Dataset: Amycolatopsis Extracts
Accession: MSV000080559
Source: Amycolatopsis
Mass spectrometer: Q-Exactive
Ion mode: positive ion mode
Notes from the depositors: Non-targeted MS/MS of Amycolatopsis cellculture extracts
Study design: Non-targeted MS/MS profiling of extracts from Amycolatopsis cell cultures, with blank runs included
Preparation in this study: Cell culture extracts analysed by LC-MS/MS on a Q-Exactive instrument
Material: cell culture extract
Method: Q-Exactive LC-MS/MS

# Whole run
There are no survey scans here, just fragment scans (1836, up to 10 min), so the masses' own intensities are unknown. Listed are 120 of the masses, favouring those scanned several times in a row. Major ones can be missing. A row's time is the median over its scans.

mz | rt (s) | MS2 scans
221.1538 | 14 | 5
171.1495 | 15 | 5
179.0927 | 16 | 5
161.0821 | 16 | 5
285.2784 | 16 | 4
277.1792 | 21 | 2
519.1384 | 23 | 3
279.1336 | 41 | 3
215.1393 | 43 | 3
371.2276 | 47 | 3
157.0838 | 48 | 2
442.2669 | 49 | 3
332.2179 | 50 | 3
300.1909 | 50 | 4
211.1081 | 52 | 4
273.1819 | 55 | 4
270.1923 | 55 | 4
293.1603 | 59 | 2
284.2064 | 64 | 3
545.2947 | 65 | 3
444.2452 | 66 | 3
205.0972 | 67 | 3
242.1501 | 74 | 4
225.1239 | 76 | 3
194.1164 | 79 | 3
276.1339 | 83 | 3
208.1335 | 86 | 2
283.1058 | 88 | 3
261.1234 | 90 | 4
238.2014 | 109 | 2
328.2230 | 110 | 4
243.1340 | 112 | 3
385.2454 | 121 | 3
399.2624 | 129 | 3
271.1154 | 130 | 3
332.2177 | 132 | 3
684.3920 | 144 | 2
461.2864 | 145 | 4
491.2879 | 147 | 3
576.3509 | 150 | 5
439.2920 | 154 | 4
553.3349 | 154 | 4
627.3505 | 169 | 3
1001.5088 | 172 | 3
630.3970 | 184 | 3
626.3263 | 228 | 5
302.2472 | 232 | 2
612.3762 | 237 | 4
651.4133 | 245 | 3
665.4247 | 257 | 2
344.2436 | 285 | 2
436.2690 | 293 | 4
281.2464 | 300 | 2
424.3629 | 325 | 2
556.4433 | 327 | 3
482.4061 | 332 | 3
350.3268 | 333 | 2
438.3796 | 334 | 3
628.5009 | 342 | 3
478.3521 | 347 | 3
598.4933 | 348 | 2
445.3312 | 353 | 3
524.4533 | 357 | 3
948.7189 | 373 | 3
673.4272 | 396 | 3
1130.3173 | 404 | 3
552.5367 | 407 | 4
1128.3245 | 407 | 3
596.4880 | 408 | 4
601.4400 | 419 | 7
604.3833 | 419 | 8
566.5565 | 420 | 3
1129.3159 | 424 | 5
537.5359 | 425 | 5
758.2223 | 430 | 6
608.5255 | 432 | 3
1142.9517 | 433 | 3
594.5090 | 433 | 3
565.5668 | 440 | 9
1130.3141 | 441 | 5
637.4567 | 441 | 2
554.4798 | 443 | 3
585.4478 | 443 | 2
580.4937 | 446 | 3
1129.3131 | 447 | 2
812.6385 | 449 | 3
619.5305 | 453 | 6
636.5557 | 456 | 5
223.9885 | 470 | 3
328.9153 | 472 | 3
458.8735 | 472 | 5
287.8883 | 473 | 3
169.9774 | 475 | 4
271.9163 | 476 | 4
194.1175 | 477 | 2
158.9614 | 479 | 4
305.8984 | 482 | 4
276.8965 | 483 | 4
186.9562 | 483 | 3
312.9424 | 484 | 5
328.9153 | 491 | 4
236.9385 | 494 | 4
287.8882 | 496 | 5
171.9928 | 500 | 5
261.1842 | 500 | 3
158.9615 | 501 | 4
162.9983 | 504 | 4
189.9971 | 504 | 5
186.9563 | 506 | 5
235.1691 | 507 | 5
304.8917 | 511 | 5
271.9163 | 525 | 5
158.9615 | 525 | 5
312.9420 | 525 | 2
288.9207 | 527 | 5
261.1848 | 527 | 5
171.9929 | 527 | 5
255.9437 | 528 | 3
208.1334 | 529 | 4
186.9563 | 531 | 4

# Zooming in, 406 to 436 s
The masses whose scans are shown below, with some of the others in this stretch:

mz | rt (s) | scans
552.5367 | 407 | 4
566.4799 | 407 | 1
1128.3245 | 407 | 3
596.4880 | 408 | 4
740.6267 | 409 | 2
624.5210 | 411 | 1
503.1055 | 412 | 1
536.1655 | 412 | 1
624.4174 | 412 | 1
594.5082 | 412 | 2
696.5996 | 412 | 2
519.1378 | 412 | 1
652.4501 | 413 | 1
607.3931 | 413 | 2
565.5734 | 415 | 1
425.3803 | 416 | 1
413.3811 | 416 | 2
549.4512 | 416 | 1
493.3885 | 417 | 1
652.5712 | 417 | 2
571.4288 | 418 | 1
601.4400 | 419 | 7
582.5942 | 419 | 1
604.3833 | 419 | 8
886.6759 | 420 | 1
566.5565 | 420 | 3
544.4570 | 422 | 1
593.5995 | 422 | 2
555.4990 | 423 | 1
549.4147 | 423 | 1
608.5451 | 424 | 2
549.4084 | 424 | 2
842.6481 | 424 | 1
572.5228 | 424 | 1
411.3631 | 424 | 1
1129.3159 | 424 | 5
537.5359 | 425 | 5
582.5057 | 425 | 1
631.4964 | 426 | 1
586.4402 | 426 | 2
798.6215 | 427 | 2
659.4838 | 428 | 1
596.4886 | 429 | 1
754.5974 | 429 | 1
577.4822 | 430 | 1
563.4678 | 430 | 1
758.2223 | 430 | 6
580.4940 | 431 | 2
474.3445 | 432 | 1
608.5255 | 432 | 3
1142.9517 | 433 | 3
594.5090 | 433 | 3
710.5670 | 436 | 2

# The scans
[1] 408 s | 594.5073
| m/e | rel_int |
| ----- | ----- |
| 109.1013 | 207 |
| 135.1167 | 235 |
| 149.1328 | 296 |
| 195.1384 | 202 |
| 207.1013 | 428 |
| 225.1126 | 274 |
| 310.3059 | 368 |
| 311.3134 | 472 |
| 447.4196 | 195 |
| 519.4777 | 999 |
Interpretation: Low-mass fragments fit 149.1328 C11H17+, 135.1167 C10H15+, 109.1013 C8H13+.

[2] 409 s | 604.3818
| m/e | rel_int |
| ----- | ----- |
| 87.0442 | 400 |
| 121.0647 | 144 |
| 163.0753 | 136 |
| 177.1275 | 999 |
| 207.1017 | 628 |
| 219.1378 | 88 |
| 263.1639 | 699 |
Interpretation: [M+NH4]+ of C34H50O8, probably Cc1cc(CCC(=O)OCCOCCOCCOC(=O)CCc2cc(C)c(O)c(C(C)(C)C)c2)cc(C(C)(C)C)c1O. (p = 0.85). Class: Benzene and substituted derivatives.
Structure candidates for C34H50O8 [M+NH4]+, most likely first:
- Cc1cc(CCC(=O)OCCOCCOCCOC(=O)CCc2cc(C)c(O)c(C(C)(C)C)c2)cc(C(C)(C)C)c1O (85%)
- not listed (15%)
Peak formulas, by exact mass:
- 263.1639 C16H23O3+ from *CCOC(=O)CCc1cc(C)c(O)c(C(C)(C)C)c1
- 219.1378 C14H19O2+ from *C(=O)CCc1cc(C)c(O)c(C(C)(C)C)c1
- 207.1017 C12H15O3+
- 177.1275 C12H17O+ from *Cc1cc(C)c(O)c(C(C)(C)C)c1
- 163.0753 C10H11O2+
- 121.0647 C8H9O+
- 87.0442 C4H7O2+

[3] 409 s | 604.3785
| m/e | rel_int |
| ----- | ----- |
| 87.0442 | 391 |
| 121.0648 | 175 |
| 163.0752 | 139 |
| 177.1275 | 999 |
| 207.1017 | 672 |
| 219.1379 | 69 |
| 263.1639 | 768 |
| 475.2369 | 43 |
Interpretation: Low-mass fragments fit 121.0648 C8H9O+, 87.0442 C4H7O2+.

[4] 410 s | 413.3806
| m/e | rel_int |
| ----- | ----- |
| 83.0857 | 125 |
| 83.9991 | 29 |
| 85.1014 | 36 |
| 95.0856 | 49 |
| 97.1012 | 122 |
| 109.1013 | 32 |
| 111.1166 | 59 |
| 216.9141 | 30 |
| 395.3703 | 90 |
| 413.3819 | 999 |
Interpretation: Tentative composition C26H53OS+. (p = 0.84).
Peak formulas, by exact mass:
- 413.3819 C26H53OS+ (precursor)
- 395.3703 C26H51S+ (loss of H2O)
- 111.1166 C8H15+
- 109.1013 C8H13+
- 97.1012 C7H13+
- 95.0856 C7H11+
- 85.1014 C6H13+
- 83.0857 C6H11+

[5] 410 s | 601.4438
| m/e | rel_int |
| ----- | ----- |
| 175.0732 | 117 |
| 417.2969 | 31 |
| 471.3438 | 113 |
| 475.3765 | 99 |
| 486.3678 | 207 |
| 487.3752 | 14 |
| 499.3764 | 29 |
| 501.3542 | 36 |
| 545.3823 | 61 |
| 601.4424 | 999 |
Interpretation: Tentative composition C35H62NaO6+. (p = 0.60).
Peak formulas, by exact mass:
- 601.4424 C35H62NaO6+ (precursor)
- 545.3823 C31H54NaO6+ (loss of C4H8)
- 501.3542 C29H50NaO5+
- 487.3752 C29H52NaO4+
- 486.3678 C29H51NaO4+•
- 471.3438 C28H48NaO4+
- 417.2969 C24H42NaO4+
- 175.0732 C9H12NaO2+

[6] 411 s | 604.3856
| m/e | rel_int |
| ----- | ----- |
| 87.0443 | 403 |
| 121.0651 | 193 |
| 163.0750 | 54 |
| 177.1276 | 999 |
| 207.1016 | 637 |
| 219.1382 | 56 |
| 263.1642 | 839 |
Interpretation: [M+NH4]+ of C34H50O8, probably Cc1cc(CCC(=O)OCCOCCOCCOC(=O)CCc2cc(C)c(O)c(C(C)(C)C)c2)cc(C(C)(C)C)c1O. (p = 0.85).
Structure candidates for C34H50O8 [M+NH4]+, most likely first:
- Cc1cc(CCC(=O)OCCOCCOCCOC(=O)CCc2cc(C)c(O)c(C(C)(C)C)c2)cc(C(C)(C)C)c1O (85%)
- not listed (15%)
Peak formulas, by exact mass:
- 263.1642 C16H23O3+ from *CCOC(=O)CCc1cc(C)c(O)c(C(C)(C)C)c1
- 219.1382 C14H19O2+ from *C(=O)CCc1cc(C)c(O)c(C(C)(C)C)c1
- 207.1016 C12H15O3+
- 177.1276 C12H17O+ from *Cc1cc(C)c(O)c(C(C)(C)C)c1
- 163.0750 C10H11O2+
- 121.0651 C8H9O+
- 87.0443 C4H7O2+

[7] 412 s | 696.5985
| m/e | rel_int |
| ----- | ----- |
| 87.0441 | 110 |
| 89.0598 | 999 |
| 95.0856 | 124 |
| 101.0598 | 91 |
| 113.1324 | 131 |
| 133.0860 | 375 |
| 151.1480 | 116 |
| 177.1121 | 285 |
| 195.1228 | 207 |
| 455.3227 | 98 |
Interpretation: Tentative composition C38H82NO9+. (p = 0.59).
Peak formulas, by exact mass:
- 455.3227 C22H47O9+
- 195.1228 C8H19O5+
- 151.1480 C11H19+
- 113.1324 C8H17+
- 101.0598 C5H9O2+
- 95.0856 C7H11+
- 87.0441 C4H7O2+

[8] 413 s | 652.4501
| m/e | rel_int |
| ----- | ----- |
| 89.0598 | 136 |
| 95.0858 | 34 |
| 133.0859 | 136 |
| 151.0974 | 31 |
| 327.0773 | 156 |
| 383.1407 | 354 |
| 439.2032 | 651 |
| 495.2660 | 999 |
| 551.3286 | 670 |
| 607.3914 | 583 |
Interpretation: Mass differences fit C2H7N to 607.3914. Low-mass fragments fit 133.0859 C6H13O3+, 89.0598 C4H9O2+.

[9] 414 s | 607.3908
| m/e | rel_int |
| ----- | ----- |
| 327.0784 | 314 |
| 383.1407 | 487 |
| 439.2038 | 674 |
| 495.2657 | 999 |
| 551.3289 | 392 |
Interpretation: C38H56O4P+; most likely C38H55O4P as [M+H]+. No structure assigned. (p = 0.86).
Structure candidates for C38H55O4P [M+H]+, most likely first:
- CC(C)(C)c1ccc(OP(=O)(Oc2ccc(C(C)(C)C)cc2C(C)(C)C)Oc2ccc(C(C)(C)C)cc2C(C)(C)C)cc1 (in silico) (16%)
- (2-tert-butylphenyl) bis(2,4-ditert-butylphenyl) phosphate, CC(C)(C)c1ccc(OP(=O)(Oc2ccccc2C(C)(C)C)Oc2ccc(C(C)(C)C)cc2C(C)(C)C)c(C(C)(C)C)c1 (4%)
- not listed (80%)
Peak formulas, by exact mass:
- 551.3289 C34H48O4P+ (loss of C4H8)
- 495.2657 C30H40O4P+
- 439.2038 C26H32O4P+
- 383.1407 C22H24O4P+
- 327.0784 C18H16O4P+

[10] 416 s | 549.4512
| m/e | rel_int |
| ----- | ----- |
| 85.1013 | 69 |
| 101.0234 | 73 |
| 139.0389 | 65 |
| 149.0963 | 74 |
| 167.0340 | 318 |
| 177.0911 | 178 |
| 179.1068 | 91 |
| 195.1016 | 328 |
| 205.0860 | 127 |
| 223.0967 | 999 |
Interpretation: Tentative composition C34H61O5+. Another ion of the same compound would help confirm this. (p = 0.64).
Peak formulas, by exact mass:
- 223.0967 C12H15O4+
- 205.0860 C12H13O3+
- 195.1016 C11H15O3+
- 179.1068 C11H15O2+
- 177.0911 C11H13O2+
- 167.0340 C8H7O4+
- 149.0963 C10H13O+
- 139.0389 C7H7O3+
- 101.0234 C4H5O3+
- 85.1013 C6H13+

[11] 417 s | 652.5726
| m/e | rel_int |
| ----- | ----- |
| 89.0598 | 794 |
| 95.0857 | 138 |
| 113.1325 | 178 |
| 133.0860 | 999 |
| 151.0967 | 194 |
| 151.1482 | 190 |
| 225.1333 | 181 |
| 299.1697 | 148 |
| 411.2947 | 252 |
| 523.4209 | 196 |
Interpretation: Low-mass fragments fit 151.1482 C11H19+, 151.0967 C6H15O4+, 133.0860 C6H13O3+, 113.1325 C8H17+, 95.0857 C7H11+, 89.0598 C4H9O2+. Often a marker: 133.0860 (polyethylene glycol unit), 89.0598 (polyethylene glycol unit); isomers are possible.

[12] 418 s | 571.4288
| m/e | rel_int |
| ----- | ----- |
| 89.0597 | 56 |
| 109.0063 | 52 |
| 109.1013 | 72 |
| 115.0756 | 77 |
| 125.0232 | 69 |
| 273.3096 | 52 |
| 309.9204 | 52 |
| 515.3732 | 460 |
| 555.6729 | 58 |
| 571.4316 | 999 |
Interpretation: Low-mass fragments fit 115.0756 C6H11O2+, 109.1013 C8H13+, 89.0597 C4H9O2+.

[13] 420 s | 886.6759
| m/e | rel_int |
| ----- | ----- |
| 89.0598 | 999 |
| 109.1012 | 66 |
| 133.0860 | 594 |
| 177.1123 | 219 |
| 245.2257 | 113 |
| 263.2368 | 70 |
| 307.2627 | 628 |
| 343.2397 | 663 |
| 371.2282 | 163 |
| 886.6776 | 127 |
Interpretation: Low-mass fragments fit 133.0860 C6H13O3+, 109.1012 C8H13+, 89.0598 C4H9O2+. Often a marker: 133.0860 (polyethylene glycol unit), 89.0598 (polyethylene glycol unit); isomers are possible.

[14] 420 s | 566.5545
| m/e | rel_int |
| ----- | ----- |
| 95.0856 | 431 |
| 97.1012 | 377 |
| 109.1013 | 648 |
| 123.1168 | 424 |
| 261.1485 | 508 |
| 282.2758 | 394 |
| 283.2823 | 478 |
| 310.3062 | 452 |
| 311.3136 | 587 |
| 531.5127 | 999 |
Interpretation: Low-mass fragments fit 123.1168 C9H15+, 109.1013 C8H13+, 97.1012 C7H13+, 95.0856 C7H11+.

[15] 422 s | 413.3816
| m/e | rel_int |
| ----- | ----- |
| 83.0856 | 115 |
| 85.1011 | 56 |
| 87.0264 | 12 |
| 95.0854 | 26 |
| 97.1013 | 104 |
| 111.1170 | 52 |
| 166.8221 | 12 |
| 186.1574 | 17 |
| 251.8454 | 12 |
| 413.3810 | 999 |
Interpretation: Tentative composition C26H53OS+. (p = 0.84).
Peak formulas, by exact mass:
- 413.3810 C26H53OS+ (precursor)
- 111.1170 C8H15+
- 97.1013 C7H13+
- 95.0854 C7H11+
- 87.0264 C4H7S+
- 85.1011 C6H13+
- 83.0856 C6H11+

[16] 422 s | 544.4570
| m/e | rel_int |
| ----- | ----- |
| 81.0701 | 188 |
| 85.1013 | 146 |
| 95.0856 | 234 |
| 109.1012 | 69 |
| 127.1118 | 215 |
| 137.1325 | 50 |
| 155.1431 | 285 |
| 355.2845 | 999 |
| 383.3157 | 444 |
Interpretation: C31H62NO6+; most likely C31H58O6 as [M+NH4]+. No structure assigned. (p = 0.97).
Peak formulas, by exact mass:
- 383.3157 C23H43O4+
- 355.2845 C21H39O4+
- 155.1431 C10H19O+
- 137.1325 C10H17+
- 127.1118 C8H15O+
- 109.1012 C8H13+
- 95.0856 C7H11+
- 85.1013 C6H13+
- 81.0701 C6H9+

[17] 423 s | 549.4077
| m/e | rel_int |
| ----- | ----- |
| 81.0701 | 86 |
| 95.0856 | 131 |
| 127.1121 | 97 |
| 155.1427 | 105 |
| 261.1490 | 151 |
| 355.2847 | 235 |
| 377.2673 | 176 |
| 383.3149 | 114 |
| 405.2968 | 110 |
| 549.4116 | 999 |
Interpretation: Candidate ion formulas, none certain: C33H58O4P+ 0.15. Low-mass fragments fit 127.1121 C8H15O+, 95.0856 C7H11+, 81.0701 C6H9+.

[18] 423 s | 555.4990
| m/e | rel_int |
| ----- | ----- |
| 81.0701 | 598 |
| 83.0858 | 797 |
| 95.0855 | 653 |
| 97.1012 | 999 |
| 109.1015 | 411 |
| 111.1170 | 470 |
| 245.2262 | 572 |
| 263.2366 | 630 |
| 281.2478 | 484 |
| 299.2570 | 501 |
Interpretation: C34H67O5+; most likely C34H66O5 as [M+H]+. No structure assigned. (p = 0.81).
Peak formulas, by exact mass:
- 299.2570 C18H35O3+
- 281.2478 C18H33O2+
- 263.2366 C18H31O+
- 245.2262 C18H29+
- 111.1170 C8H15+
- 109.1015 C8H13+
- 97.1012 C7H13+
- 95.0855 C7H11+
- 83.0858 C6H11+
- 81.0701 C6H9+

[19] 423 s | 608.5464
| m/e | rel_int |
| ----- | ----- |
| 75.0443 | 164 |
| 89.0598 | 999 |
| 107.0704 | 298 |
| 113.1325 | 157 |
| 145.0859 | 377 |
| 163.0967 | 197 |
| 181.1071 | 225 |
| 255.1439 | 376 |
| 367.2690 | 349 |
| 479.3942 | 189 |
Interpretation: C34H74NO7+; most likely C34H70O7 as [M+NH4]+. No structure assigned. (p = 0.88).
Peak formulas, by exact mass:
- 479.3942 C26H55O7+
- 367.2690 C18H39O7+
- 255.1439 C10H23O7+
- 181.1071 C7H17O5+
- 163.0967 C7H15O4+
- 145.0859 C7H13O3+
- 113.1325 C8H17+
- 107.0704 C4H11O3+
- 75.0443 C3H7O2+

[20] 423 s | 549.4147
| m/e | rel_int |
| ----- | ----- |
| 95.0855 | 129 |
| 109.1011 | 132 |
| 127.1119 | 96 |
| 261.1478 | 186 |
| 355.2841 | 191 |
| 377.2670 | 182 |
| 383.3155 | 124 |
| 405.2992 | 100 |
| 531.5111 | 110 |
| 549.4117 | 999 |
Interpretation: Tentative composition C31H58NaO6+.
Peak formulas, by exact mass:
- 549.4117 C31H58NaO6+ (precursor)
- 405.2992 C23H42NaO4+
- 383.3155 C23H43O4+
- 377.2670 C21H38NaO4+
- 355.2841 C21H39O4+
- 261.1478 C16H21O3+
- 127.1119 C8H15O+
- 109.1011 C8H13+
- 95.0855 C7H11+

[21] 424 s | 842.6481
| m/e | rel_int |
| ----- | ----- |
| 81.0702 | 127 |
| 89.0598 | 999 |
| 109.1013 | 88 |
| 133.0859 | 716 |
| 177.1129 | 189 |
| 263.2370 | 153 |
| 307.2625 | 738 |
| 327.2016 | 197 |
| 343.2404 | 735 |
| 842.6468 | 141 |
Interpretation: Low-mass fragments fit 133.0859 C6H13O3+, 109.1013 C8H13+, 89.0598 C4H9O2+, 81.0702 C6H9+. Often a marker: 133.0859 (polyethylene glycol unit), 89.0598 (polyethylene glycol unit); isomers are possible.

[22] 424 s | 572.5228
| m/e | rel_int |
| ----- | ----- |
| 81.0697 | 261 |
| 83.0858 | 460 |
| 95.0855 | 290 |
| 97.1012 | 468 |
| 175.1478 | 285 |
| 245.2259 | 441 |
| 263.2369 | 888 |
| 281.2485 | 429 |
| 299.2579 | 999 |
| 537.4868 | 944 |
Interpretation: C34H70NO5+; most likely C34H66O5 as [M+NH4]+. No structure assigned. This scan alone may not settle the call. (p = 0.72).
Peak formulas, by exact mass:
- 537.4868 C34H65O4+ (loss of H2O + NH3)
- 299.2579 C18H35O3+
- 281.2485 C18H33O2+
- 263.2369 C18H31O+
- 245.2259 C18H29+
- 175.1478 C13H19+
- 97.1012 C7H13+
- 95.0855 C7H11+
- 83.0858 C6H11+
- 81.0697 C6H9+

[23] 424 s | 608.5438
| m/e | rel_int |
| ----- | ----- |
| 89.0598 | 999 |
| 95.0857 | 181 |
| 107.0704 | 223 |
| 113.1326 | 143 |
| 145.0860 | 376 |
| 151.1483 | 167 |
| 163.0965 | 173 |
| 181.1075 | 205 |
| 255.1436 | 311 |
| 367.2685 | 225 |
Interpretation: C34H74NO7+; most likely C34H70O7 as [M+NH4]+. No structure assigned. (p = 0.87).
Peak formulas, by exact mass:
- 367.2685 C18H39O7+
- 255.1436 C10H23O7+
- 181.1075 C7H17O5+
- 163.0965 C7H15O4+
- 151.1483 C11H19+
- 145.0860 C7H13O3+
- 113.1326 C8H17+
- 107.0704 C4H11O3+
- 95.0857 C7H11+

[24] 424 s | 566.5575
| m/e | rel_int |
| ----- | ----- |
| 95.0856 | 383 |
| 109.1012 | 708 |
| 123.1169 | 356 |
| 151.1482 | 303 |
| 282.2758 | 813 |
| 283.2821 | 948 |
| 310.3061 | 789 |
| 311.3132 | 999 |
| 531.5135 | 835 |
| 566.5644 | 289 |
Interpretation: Low-mass fragments fit 151.1482 C11H19+, 123.1169 C9H15+, 109.1012 C8H13+, 95.0856 C7H11+.

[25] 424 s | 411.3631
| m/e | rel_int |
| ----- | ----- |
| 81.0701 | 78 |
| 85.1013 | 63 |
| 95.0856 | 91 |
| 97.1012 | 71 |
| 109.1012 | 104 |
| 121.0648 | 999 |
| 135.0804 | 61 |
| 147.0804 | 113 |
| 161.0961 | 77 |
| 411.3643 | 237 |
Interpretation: Ion formula C29H47O+; adduct and structure open. (p = 1.00).
Structure candidates for C29H46O [M+H]+, most likely first:
- stigmast-1,4-dien-3-one, CCC(CCC(C)C1CCC2C3CCC4=CC(=O)C=CC4(C)C3CCC12C)C(C)C (40%)
- 5DFB5B8A-B23B-476A-A16D-E3081D5A7195, CCC(CCC(C)C1CCC2C3CCC4=CC=CC(=O)C4(C)C3CCC12C)C(C)C (4%)
- not listed (56%)
Peak formulas, by exact mass:
- 411.3643 C29H47O+ (precursor)
- 161.0961 C11H13O+
- 147.0804 C10H11O+
- 135.0804 C9H11O+
- 121.0648 C8H9O+
- 109.1012 C8H13+
- 97.1012 C7H13+
- 95.0856 C7H11+
- 85.1013 C6H13+
- 81.0701 C6H9+

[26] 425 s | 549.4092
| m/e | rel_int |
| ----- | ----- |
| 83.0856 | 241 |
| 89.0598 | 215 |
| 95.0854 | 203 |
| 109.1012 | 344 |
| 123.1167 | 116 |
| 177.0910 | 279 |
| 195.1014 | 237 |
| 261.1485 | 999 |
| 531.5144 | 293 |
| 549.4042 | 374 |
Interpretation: Candidate ion formulas, none certain: C32H57N2O3S+ 0.43. Low-mass fragments fit 123.1167 C9H15+, 109.1012 C8H13+, 95.0854 C7H11+, 89.0598 C4H9O2+, 83.0856 C6H11+. Often a marker: 89.0598 (polyethylene glycol unit); isomers are possible.

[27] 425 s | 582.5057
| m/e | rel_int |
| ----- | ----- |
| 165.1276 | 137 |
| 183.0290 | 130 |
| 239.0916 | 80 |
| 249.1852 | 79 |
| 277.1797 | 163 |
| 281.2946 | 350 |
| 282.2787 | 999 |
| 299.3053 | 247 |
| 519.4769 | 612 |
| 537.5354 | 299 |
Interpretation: Low-mass fragments fit 165.1276 C11H17O+.

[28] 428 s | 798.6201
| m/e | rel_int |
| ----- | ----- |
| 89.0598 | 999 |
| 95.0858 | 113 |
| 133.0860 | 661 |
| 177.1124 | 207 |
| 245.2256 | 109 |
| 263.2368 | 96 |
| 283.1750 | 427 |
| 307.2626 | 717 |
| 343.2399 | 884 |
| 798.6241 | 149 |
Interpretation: Low-mass fragments fit 133.0860 C6H13O3+, 95.0858 C7H11+, 89.0598 C4H9O2+. Often a marker: 133.0860 (polyethylene glycol unit), 89.0598 (polyethylene glycol unit); isomers are possible.

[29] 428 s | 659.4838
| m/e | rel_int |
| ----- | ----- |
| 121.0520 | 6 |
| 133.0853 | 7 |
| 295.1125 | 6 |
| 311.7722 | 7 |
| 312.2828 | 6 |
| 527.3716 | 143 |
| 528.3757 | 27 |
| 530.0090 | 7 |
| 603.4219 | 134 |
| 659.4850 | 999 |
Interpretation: Candidate ion formulas, none certain: C35H67N2O9+ 0.12. Mass differences fit C4H8 to 603.4219.

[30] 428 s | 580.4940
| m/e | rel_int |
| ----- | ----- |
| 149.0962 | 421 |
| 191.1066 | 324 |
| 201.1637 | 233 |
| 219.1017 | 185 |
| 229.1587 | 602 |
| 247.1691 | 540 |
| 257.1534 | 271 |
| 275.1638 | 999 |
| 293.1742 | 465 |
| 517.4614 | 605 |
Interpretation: C35H66NO5+; most likely C35H62O5 as [M+NH4]+. No structure assigned. (p = 0.98).
Peak formulas, by exact mass:
- 517.4614 C34H61O3+ (loss of CH5NO2)
- 293.1742 C17H25O4+
- 275.1638 C17H23O3+
- 257.1534 C17H21O2+
- 247.1691 C16H23O2+
- 229.1587 C16H21O+
- 219.1017 C13H15O3+
- 201.1637 C15H21+
- 191.1066 C12H15O2+
- 149.0962 C10H13O+

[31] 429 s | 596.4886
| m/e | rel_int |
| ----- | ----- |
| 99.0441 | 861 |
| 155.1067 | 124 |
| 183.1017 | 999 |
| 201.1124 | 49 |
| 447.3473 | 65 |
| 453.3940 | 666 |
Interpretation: C35H66NO6+; most likely C35H62O6 as [M+NH4]+. No structure assigned. (p = 0.72).
Peak formulas, by exact mass:
- 453.3940 C28H53O4+
- 201.1124 C10H17O4+
- 183.1017 C10H15O3+
- 155.1067 C9H15O2+
- 99.0441 C5H7O2+

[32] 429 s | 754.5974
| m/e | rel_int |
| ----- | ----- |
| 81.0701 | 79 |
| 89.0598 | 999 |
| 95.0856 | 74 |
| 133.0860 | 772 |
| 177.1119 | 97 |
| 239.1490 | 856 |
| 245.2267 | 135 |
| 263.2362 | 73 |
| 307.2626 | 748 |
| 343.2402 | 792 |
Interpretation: Candidate ion formulas, none certain: C40H85NO9P+ 0.17. Low-mass fragments fit 133.0860 C6H13O3+, 95.0856 C7H11+, 89.0598 C4H9O2+, 81.0701 C6H9+. Often a marker: 133.0860 (polyethylene glycol unit), 89.0598 (polyethylene glycol unit); isomers are possible.

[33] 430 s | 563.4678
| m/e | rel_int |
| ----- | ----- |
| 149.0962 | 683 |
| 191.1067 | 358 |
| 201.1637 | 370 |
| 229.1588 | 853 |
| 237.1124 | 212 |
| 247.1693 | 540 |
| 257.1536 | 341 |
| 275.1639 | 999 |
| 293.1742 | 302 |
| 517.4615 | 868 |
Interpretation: Comes out with scan 30, and together they fit one molecule, C35H62O5, as [M+NH4]+ there and [M+H]+ here. So this ion is probably C35H63O5+.
Peak formulas, by exact mass:
- 517.4615 C34H61O3+ (loss of CH2O2)
- 293.1742 C17H25O4+
- 275.1639 C17H23O3+
- 257.1536 C17H21O2+
- 247.1693 C16H23O2+
- 237.1124 C13H17O4+
- 229.1588 C16H21O+
- 201.1637 C15H21+
- 191.1067 C12H15O2+
- 149.0962 C10H13O+

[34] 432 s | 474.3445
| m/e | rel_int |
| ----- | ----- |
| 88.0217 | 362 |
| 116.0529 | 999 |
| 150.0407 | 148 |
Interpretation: Candidate ion formulas, none certain: C26H52NO2S2+ 0.54. Top candidate: [M+H]+ of C26H51NO2S2. Assuming C26H52NO2S2+: peaks explained: 150.0407 C5H12NS2+, 116.0529 C5H10NS+, 88.0217 C3H6NS+.

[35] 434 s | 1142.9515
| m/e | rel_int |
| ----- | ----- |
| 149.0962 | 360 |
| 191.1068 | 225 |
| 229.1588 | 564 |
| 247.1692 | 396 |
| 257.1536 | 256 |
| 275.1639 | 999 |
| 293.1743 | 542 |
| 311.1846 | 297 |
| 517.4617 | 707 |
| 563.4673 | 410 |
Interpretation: Comes out with scan 30, and together they fit one molecule, C35H62O5, as [M+NH4]+ there and [2M+NH4]+ here. From this scan alone: Low-mass fragments fit 149.0962 C10H13O+.

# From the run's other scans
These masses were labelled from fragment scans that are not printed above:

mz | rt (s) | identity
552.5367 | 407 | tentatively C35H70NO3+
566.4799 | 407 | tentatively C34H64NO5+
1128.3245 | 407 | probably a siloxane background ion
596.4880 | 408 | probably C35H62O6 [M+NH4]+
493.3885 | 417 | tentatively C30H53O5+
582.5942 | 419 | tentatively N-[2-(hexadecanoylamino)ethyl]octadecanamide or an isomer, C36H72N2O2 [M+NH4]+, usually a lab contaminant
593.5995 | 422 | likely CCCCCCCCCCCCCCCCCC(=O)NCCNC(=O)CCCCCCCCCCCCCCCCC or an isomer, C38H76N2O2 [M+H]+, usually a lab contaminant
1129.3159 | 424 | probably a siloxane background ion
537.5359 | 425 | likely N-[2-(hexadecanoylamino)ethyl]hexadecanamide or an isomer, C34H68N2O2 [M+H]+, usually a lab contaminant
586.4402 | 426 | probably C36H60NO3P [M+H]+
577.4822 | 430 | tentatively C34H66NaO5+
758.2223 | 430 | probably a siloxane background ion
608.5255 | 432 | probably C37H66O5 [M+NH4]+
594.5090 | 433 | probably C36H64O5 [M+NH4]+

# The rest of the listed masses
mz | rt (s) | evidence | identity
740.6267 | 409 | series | likely a PEG-type polymer or detergent, in a series with steps of C2H4O
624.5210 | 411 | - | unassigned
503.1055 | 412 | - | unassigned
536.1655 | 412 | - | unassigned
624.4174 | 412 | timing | probably [M+NH4]+ of the molecule that gives 607.3931 (C38H55O4P)
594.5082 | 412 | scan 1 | unassigned
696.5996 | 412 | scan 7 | tentatively C38H82NO9+, in a PEG-type series, so probably a contaminant
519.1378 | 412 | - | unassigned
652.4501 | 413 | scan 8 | unassigned
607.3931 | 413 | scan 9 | probably C38H55O4P [M+H]+
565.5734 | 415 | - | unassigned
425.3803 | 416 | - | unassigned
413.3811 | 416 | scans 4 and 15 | tentatively C26H53OS+
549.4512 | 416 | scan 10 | tentatively C34H61O5+
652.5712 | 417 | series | likely a PEG-type polymer or detergent, in a series with steps of C2H4O
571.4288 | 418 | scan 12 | unassigned
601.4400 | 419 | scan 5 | tentatively C35H62NaO6+
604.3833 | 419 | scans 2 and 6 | likely Cc1cc(CCC(=O)OCCOCCOCCOC(=O)CCc2cc(C)c(O)c(C(C)(C)C)c2)cc(C(C)(C)C)c1O, C34H50O8 [M+NH4]+, usually a lab contaminant
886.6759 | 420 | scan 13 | unassigned
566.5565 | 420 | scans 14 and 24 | unassigned
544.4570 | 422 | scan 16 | probably C31H58O6 [M+NH4]+
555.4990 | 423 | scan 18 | probably C34H66O5 [M+H]+
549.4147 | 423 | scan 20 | tentatively C31H58NaO6+
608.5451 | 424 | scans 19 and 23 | probably C34H70O7 [M+NH4]+, in a PEG-type series, so probably a contaminant
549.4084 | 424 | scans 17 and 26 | unassigned
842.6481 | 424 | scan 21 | unassigned
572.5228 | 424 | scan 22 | probably C34H66O5 [M+NH4]+
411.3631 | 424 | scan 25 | C29H47O+
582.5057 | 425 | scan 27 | unassigned
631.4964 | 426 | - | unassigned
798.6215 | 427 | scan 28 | unassigned
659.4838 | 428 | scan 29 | unassigned
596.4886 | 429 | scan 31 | probably C35H62O6 [M+NH4]+
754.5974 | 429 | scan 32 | unassigned
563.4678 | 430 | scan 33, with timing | probably [M+H]+ of the molecule that gives 580.4940 (C35H62O5)
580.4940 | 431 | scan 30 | probably C35H62O5 [M+NH4]+
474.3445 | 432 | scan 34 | unassigned
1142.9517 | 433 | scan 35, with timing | probably [2M+NH4]+ of the molecule that gives 580.4940 (C35H62O5)
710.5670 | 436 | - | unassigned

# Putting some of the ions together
- At 413 s, 2 masses probably come from one molecule, C38H55O4P: 607.3931 [M+H]+ and 624.4174 [M+NH4]+.
- At 431 s, 3 masses probably come from one molecule, C35H62O5: 580.4940 [M+NH4]+, 563.4678 [M+H]+ and 1142.9517 [2M+NH4]+.